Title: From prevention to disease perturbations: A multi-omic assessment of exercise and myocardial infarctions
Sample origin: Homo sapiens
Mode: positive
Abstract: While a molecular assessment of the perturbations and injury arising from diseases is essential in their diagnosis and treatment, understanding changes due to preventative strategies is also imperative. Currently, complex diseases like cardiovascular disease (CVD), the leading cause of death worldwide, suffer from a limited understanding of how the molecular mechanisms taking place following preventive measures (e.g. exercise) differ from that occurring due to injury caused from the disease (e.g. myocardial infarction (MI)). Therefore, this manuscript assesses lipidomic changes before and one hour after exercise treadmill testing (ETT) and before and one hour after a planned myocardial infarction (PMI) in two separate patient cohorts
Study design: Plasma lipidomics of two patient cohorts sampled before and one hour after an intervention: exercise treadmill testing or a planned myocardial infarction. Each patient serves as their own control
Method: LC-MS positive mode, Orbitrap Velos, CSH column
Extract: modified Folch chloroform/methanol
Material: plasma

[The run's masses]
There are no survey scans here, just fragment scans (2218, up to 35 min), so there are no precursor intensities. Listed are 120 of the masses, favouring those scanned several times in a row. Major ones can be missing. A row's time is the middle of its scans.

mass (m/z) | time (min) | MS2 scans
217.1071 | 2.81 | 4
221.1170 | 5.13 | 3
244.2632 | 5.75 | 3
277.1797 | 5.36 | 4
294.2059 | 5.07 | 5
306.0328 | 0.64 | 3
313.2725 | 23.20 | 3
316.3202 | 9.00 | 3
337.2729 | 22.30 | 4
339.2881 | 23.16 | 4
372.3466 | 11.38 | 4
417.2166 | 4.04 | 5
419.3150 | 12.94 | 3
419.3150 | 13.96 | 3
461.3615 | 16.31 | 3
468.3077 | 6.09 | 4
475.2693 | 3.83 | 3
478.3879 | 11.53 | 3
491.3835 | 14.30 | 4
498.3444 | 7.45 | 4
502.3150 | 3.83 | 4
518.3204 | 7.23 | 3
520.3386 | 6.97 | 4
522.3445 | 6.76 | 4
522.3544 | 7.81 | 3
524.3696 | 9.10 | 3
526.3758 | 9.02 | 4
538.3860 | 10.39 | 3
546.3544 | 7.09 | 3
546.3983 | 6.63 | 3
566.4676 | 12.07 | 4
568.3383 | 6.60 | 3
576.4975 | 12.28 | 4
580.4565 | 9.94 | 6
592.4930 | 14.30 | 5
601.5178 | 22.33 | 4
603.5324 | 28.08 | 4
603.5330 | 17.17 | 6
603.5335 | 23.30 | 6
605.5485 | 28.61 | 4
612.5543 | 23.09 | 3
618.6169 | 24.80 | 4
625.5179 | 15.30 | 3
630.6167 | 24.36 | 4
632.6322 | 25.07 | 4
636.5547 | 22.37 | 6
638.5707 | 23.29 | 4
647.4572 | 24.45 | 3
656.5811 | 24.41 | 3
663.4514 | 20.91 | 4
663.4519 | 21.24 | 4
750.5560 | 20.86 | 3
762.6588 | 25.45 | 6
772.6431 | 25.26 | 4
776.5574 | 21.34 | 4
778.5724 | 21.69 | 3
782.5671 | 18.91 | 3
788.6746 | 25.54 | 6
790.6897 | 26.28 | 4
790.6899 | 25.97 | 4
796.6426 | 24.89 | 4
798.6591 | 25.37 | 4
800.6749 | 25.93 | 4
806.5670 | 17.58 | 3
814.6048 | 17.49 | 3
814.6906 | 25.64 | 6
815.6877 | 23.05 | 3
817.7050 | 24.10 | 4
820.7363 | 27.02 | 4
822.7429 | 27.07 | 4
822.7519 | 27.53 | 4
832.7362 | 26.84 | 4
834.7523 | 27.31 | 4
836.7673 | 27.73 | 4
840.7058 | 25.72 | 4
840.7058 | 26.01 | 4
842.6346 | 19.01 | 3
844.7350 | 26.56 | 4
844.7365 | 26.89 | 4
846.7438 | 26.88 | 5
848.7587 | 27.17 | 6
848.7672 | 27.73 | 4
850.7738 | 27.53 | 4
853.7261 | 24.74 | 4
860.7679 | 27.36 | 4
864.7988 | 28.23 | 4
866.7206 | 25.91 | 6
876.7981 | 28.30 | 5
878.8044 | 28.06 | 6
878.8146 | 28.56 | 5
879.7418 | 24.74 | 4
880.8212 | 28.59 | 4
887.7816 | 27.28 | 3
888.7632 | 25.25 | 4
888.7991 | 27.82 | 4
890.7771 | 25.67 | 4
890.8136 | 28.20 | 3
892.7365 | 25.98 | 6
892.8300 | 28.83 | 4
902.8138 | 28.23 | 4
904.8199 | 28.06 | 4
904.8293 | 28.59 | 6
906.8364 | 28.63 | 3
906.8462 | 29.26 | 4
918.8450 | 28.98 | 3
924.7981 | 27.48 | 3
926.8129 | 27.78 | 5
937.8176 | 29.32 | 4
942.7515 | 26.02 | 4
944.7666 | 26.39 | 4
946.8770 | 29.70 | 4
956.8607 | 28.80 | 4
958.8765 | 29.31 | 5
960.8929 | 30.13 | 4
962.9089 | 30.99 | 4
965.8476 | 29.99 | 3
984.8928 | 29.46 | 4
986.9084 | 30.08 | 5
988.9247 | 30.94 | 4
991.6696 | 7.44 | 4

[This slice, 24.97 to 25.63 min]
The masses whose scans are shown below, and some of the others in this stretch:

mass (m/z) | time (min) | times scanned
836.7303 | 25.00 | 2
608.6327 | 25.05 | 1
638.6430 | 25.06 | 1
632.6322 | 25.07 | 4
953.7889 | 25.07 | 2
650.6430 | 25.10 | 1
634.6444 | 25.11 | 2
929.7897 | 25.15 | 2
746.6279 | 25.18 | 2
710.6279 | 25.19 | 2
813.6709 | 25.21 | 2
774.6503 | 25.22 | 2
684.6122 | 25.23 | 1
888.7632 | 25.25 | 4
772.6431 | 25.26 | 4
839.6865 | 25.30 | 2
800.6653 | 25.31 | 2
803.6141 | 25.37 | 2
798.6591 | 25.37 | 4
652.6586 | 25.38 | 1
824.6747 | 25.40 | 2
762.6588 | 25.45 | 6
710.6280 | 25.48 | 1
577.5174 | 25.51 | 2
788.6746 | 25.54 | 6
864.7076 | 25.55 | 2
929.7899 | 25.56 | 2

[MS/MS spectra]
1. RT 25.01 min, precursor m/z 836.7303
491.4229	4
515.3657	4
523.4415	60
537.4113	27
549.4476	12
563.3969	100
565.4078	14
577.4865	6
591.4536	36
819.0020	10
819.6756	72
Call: Ion formula probably C51H98NO7+. A better scan would help confirm this. Some main peaks are unassigned, so the spectrum may be mixed.

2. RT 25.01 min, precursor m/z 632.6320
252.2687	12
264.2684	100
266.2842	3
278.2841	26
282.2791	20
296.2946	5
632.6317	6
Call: Lipid: Cer 18:1;O2/24:0 (C42H83NO3, [M+H-H2O]+).
Assigned peaks: m/z 632.6317 C42H82NO2+ (precursor); m/z 296.2946 C19H38NO+; m/z 282.2791 C18H36NO+; m/z 278.2841 C19H36N+; m/z 264.2684 C18H34N+; m/z 252.2687 C17H34N+

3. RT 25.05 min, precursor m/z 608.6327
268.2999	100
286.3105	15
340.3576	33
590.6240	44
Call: Likely formula C40H81NO2 ([M+H]+, ion C40H82NO2+). Class: Fatty Acyls.
Assigned peaks: m/z 590.6240 C40H80NO+; m/z 340.3576 C22H46NO+; m/z 286.3105 C18H40NO+; m/z 268.2999 C18H38N+

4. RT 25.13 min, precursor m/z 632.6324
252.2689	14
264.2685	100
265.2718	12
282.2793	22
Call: Level 3: Cer 18:1;O2/24:0 | C42H83NO3 | [M+H-H2O]+. Double-bond positions are not determined.
Assigned peaks: m/z 282.2793 C18H36NO+; m/z 264.2685 C18H34N+; m/z 252.2689 C17H34N+

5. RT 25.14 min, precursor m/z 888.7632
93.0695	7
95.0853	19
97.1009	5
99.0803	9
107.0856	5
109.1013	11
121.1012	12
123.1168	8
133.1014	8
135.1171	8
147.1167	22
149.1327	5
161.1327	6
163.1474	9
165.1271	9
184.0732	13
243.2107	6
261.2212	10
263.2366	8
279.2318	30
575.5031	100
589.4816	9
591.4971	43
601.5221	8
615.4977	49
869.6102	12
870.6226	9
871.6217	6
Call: Ion formula probably C55H102NO7+.
Assigned peaks: m/z 615.4977 C39H67O5+; m/z 591.4971 C37H67O5+; m/z 589.4816 C37H65O5+; m/z 575.5031 C37H67O4+; m/z 279.2318 C18H31O2+; m/z 263.2366 C18H31O+; m/z 261.2212 C18H29O+; m/z 243.2107 C18H27+; m/z 165.1271 C11H17O+; m/z 163.1474 C12H19+; m/z 161.1327 C12H17+; m/z 149.1327 C11H17+; m/z 147.1167 C11H15+; m/z 135.1171 C10H15+; m/z 133.1014 C10H13+; m/z 123.1168 C9H15+; m/z 121.1012 C9H13+; m/z 109.1013 C8H13+; m/z 107.0856 C8H11+; m/z 99.0803 C6H11O+; m/z 97.1009 C7H13+; m/z 95.0853 C7H11+; m/z 93.0695 C7H9+

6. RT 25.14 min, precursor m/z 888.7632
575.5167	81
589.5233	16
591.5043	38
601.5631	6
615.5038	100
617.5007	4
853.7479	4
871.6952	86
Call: Ion formula probably C55H102NO7+.

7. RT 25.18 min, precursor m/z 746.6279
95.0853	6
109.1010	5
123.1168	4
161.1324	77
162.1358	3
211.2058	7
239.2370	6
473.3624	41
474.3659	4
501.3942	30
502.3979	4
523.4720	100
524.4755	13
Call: Likely formula C46H80O6 ([M+NH4]+, ion C46H84NO6+). Class: Glycerolipids.
Ranked candidates for C46H80O6 [M+NH4]+: CCCCCCCCCCCCCCCC(=O)OCC(COC(=O)CCCCCCCCCCCCC)OC(=O)C(C)c1ccc(CC(C)C)cc1 (in silico) 0.15; CCCCCCCCCCCCCCCC(=O)OCC(COC(=O)C(C)c1ccc(CC(C)C)cc1)OC(=O)CCCCCCCCCCCCC (in silico) 0.04; none of these 0.81
Assigned peaks: m/z 523.4720 C33H63O4+; m/z 501.3942 C32H53O4+; m/z 473.3624 C30H49O4+; m/z 239.2370 C16H31O+; m/z 211.2058 C14H27O+; m/z 161.1324 C12H17+; m/z 109.1010 C8H13+; m/z 95.0853 C7H11+

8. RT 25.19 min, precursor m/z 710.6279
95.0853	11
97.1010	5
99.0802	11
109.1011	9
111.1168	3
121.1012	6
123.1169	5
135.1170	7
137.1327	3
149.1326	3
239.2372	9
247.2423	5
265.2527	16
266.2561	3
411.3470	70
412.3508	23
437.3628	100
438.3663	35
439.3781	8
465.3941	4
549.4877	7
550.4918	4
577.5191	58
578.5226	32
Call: [M+NH4]+ of TG 40:1, C43H80O6 (rule-based lipid annotation).
Assigned peaks: m/z 577.5191 C37H69O4+; m/z 549.4877 C35H65O4+; m/z 465.3941 C29H53O4+; m/z 439.3781 C27H51O4+; m/z 437.3628 C27H49O4+; m/z 411.3470 C25H47O4+; m/z 265.2527 C18H33O+; m/z 247.2423 C18H31+; m/z 239.2372 C16H31O+; m/z 135.1170 C10H15+; m/z 123.1169 C9H15+; m/z 121.1012 C9H13+; m/z 109.1011 C8H13+; m/z 99.0802 C6H11O+; m/z 97.1010 C7H13+; m/z 95.0853 C7H11+

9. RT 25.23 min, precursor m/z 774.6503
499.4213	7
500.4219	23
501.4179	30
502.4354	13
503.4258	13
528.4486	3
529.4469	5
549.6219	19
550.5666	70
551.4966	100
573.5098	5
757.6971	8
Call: Ion formula probably C48H86NO6+. Class: Glycerolipids. What was isolated is the M+2 isotope of that ion.

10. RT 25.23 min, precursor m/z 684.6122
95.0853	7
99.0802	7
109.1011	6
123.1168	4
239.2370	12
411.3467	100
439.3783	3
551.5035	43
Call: Lipid: TG 38:0 (C41H78O6, [M+NH4]+).
Assigned peaks: m/z 551.5035 C35H67O4+; m/z 411.3467 C25H47O4+; m/z 239.2370 C16H31O+; m/z 109.1011 C8H13+; m/z 99.0802 C6H11O+; m/z 95.0853 C7H11+

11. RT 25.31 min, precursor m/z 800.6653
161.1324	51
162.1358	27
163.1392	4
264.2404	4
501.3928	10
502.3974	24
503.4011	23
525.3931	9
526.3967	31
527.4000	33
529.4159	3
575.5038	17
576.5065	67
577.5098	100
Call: Ion formula probably C50H88NO6+. What was isolated is the M+2 isotope of that ion.

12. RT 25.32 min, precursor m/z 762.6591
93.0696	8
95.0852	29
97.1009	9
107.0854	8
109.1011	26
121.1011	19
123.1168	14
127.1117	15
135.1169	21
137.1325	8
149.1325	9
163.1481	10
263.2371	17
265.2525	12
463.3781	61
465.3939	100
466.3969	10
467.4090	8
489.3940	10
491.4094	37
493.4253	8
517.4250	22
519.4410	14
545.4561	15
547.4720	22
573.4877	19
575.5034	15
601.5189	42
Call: [M+NH4]+ of TG 44:3, C47H84O6 (rule-based lipid annotation).
Assigned peaks: m/z 601.5189 C39H69O4+; m/z 575.5034 C37H67O4+; m/z 573.4877 C37H65O4+; m/z 547.4720 C35H63O4+; m/z 545.4561 C35H61O4+; m/z 519.4410 C33H59O4+; m/z 517.4250 C33H57O4+; m/z 493.4253 C31H57O4+; m/z 491.4094 C31H55O4+; m/z 489.3940 C31H53O4+; m/z 467.4090 C29H55O4+; m/z 465.3939 C29H53O4+; m/z 463.3781 C29H51O4+; m/z 265.2525 C18H33O+; m/z 263.2371 C18H31O+; m/z 163.1481 C12H19+; m/z 149.1325 C11H17+; m/z 137.1325 C10H17+; m/z 135.1169 C10H15+; m/z 127.1117 C8H15O+; m/z 123.1168 C9H15+; m/z 121.1011 C9H13+; m/z 109.1011 C8H13+; m/z 107.0854 C8H11+; m/z 97.1009 C7H13+; m/z 95.0852 C7H11+; m/z 93.0696 C7H9+

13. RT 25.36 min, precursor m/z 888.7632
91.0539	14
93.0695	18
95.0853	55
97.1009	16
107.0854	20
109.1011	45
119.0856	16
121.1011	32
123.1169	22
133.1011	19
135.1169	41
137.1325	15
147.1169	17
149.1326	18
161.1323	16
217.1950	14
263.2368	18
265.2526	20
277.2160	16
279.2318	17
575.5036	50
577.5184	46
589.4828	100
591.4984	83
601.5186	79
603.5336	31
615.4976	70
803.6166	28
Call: Ion formula probably C55H102NO7+.
Assigned peaks: m/z 615.4976 C39H67O5+; m/z 603.5336 C39H71O4+; m/z 601.5186 C39H69O4+; m/z 591.4984 C37H67O5+; m/z 589.4828 C37H65O5+; m/z 577.5184 C37H69O4+; m/z 575.5036 C37H67O4+; m/z 279.2318 C18H31O2+; m/z 277.2160 C18H29O2+; m/z 265.2526 C18H33O+; m/z 263.2368 C18H31O+; m/z 217.1950 C16H25+; m/z 161.1323 C12H17+; m/z 149.1326 C11H17+; m/z 147.1169 C11H15+; m/z 137.1325 C10H17+; m/z 135.1169 C10H15+; m/z 133.1011 C10H13+; m/z 123.1169 C9H15+; m/z 121.1011 C9H13+; m/z 119.0856 C9H11+; m/z 109.1011 C8H13+; m/z 107.0854 C8H11+; m/z 97.1009 C7H13+; m/z 95.0853 C7H11+; m/z 93.0695 C7H9+; m/z 91.0539 C7H7+

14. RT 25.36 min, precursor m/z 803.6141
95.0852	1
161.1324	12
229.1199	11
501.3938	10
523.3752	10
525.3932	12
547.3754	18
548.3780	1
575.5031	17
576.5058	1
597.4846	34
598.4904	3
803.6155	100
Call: Likely formula C50H84O6 ([M+Na]+, ion C50H84NaO6+).
Assigned peaks: m/z 803.6155 C50H84NaO6+ (precursor); m/z 597.4846 C37H66NaO4+; m/z 547.3754 C34H52NaO4+; m/z 523.3752 C32H52NaO4+; m/z 501.3938 C32H53O4+; m/z 229.1199 C13H18NaO2+; m/z 161.1324 C12H17+

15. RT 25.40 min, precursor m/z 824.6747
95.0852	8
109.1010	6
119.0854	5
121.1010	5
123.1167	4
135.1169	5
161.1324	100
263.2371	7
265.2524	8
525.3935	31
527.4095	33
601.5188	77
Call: Ion formula probably C52H90NO6+.
Assigned peaks: m/z 601.5188 C39H69O4+; m/z 527.4095 C34H55O4+; m/z 525.3935 C34H53O4+; m/z 265.2524 C18H33O+; m/z 263.2371 C18H31O+; m/z 161.1324 C12H17+; m/z 135.1169 C10H15+; m/z 123.1167 C9H15+; m/z 121.1010 C9H13+; m/z 119.0854 C9H11+; m/z 109.1010 C8H13+; m/z 95.0852 C7H11+

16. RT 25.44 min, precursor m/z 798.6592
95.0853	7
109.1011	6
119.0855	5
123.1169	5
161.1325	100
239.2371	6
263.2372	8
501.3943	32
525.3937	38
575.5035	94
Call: Appears at about the same time as scan 14, and together they fit one molecule, C50H84O6, as [M+Na]+ there and [M+NH4]+ here. That would make the ion C50H88NO6+.
Assigned peaks: m/z 575.5035 C37H67O4+; m/z 525.3937 C34H53O4+; m/z 501.3943 C32H53O4+; m/z 263.2372 C18H31O+; m/z 239.2371 C16H31O+; m/z 161.1325 C12H17+; m/z 123.1169 C9H15+; m/z 119.0855 C9H11+; m/z 109.1011 C8H13+; m/z 95.0853 C7H11+

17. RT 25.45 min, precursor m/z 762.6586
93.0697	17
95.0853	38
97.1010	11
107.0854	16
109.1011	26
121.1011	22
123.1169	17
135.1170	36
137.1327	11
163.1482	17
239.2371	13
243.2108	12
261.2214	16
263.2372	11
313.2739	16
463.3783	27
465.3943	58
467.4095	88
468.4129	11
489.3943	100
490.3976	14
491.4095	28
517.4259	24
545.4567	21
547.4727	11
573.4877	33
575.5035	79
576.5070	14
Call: triacylglycerol; TG 44:3; C47H84O6; [M+NH4]+. Sum composition; the individual chains are not resolved.
Assigned peaks: m/z 575.5035 C37H67O4+; m/z 573.4877 C37H65O4+; m/z 547.4727 C35H63O4+; m/z 545.4567 C35H61O4+; m/z 517.4259 C33H57O4+; m/z 491.4095 C31H55O4+; m/z 489.3943 C31H53O4+; m/z 467.4095 C29H55O4+; m/z 465.3943 C29H53O4+; m/z 463.3783 C29H51O4+; m/z 313.2739 C19H37O3+; m/z 263.2372 C18H31O+; m/z 261.2214 C18H29O+; m/z 243.2108 C18H27+; m/z 239.2371 C16H31O+; m/z 163.1482 C12H19+; m/z 137.1327 C10H17+; m/z 135.1170 C10H15+; m/z 123.1169 C9H15+; m/z 121.1011 C9H13+; m/z 109.1011 C8H13+; m/z 107.0854 C8H11+; m/z 97.1010 C7H13+; m/z 95.0853 C7H11+; m/z 93.0697 C7H9+

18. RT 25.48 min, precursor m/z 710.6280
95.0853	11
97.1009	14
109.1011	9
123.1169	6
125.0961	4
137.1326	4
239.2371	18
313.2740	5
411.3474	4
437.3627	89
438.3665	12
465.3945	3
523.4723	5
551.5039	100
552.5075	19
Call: [M+NH4]+ of TG 40:1, C43H80O6 (rule-based lipid annotation).
Assigned peaks: m/z 551.5039 C35H67O4+; m/z 523.4723 C33H63O4+; m/z 437.3627 C27H49O4+; m/z 313.2740 C19H37O3+; m/z 239.2371 C16H31O+; m/z 123.1169 C9H15+; m/z 109.1011 C8H13+; m/z 97.1009 C7H13+; m/z 95.0853 C7H11+

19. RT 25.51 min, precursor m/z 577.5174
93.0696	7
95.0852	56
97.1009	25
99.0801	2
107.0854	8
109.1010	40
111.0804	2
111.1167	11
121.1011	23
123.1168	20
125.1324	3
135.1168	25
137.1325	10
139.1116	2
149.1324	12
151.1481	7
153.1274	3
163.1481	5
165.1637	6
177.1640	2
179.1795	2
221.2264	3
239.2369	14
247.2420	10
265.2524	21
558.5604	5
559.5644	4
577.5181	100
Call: The ion is C37H69O4+. Class: Glycerolipids.
Assigned peaks: m/z 577.5181 C37H69O4+ (precursor); m/z 265.2524 C18H33O+; m/z 247.2420 C18H31+; m/z 239.2369 C16H31O+; m/z 221.2264 C16H29+; m/z 165.1637 C12H21+; m/z 163.1481 C12H19+; m/z 153.1274 C10H17O+; m/z 151.1481 C11H19+; m/z 149.1324 C11H17+; m/z 137.1325 C10H17+; m/z 135.1168 C10H15+; m/z 125.1324 C9H17+; m/z 123.1168 C9H15+; m/z 121.1011 C9H13+; m/z 111.1167 C8H15+; m/z 109.1010 C8H13+; m/z 107.0854 C8H11+; m/z 97.1009 C7H13+; m/z 95.0852 C7H11+; m/z 93.0696 C7H9+

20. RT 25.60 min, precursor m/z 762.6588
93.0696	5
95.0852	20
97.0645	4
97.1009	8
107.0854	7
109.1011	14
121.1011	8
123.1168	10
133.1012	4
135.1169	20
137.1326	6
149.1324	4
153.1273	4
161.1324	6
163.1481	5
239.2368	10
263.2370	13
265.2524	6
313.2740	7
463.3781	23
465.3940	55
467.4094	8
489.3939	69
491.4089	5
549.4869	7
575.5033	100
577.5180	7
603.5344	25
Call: triacylglycerol; TG 44:3; C47H84O6; [M+NH4]+. Sum composition; the individual chains are not resolved.
Assigned peaks: m/z 603.5344 C39H71O4+; m/z 577.5180 C37H69O4+; m/z 575.5033 C37H67O4+; m/z 549.4869 C35H65O4+; m/z 491.4089 C31H55O4+; m/z 489.3939 C31H53O4+; m/z 467.4094 C29H55O4+; m/z 465.3940 C29H53O4+; m/z 463.3781 C29H51O4+; m/z 313.2740 C19H37O3+; m/z 265.2524 C18H33O+; m/z 263.2370 C18H31O+; m/z 239.2368 C16H31O+; m/z 163.1481 C12H19+; m/z 161.1324 C12H17+; m/z 153.1273 C10H17O+; m/z 149.1324 C11H17+; m/z 137.1326 C10H17+; m/z 135.1169 C10H15+; m/z 123.1168 C9H15+; m/z 121.1011 C9H13+; m/z 109.1011 C8H13+; m/z 107.0854 C8H11+; m/z 97.1009 C7H13+; m/z 95.0852 C7H11+; m/z 93.0696 C7H9+

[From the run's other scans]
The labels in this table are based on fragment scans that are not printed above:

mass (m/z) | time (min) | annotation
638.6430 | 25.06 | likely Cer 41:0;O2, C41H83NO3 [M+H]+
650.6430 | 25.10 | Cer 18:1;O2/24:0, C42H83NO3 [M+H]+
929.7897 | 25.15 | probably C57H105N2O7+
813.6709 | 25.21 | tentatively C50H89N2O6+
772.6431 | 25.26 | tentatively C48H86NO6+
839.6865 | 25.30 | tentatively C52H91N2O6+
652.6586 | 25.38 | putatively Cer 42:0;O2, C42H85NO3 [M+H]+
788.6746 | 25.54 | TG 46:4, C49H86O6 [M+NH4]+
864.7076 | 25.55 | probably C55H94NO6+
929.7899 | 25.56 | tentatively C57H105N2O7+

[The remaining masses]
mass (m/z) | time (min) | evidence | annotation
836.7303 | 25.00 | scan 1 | tentatively C51H98NO7+ (the spectrum may be mixed)
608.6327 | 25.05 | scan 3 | probably C40H81NO2 [M+H]+
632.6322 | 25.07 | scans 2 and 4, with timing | probably [M+H-H2O]+ of the molecule that gives 650.6430 (Cer 18:1;O2/24:0)
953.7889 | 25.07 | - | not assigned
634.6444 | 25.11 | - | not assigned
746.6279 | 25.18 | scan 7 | probably C46H80O6 [M+NH4]+
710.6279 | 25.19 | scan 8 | TG 40:1, C43H80O6 [M+NH4]+
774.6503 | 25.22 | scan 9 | perhaps an isotope peak of C48H86NO6+
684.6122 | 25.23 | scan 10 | TG 38:0, C41H78O6 [M+NH4]+
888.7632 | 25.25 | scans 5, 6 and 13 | tentatively C55H102NO7+
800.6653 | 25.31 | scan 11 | perhaps an isotope peak of C50H88NO6+
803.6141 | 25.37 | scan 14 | probably C50H84O6 [M+Na]+
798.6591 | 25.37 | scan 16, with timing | probably [M+NH4]+ of the molecule that gives 803.6141 (C50H84O6)
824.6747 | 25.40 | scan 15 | tentatively C52H90NO6+
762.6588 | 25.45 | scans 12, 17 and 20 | TG 44:3, C47H84O6 [M+NH4]+
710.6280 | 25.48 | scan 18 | TG 40:1, C43H80O6 [M+NH4]+
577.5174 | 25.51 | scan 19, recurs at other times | C37H69O4+ (perhaps background, or a peak's tail)

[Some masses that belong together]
- At 25.10 min, 2 masses probably come from one molecule, Cer 18:1;O2/24:0 (C42H83NO3): 650.6430 [M+H]+ and 632.6322 [M+H-H2O]+.
- At 25.37 min, 2 masses probably come from one molecule, C50H84O6: 803.6141 [M+Na]+ and 798.6591 [M+NH4]+.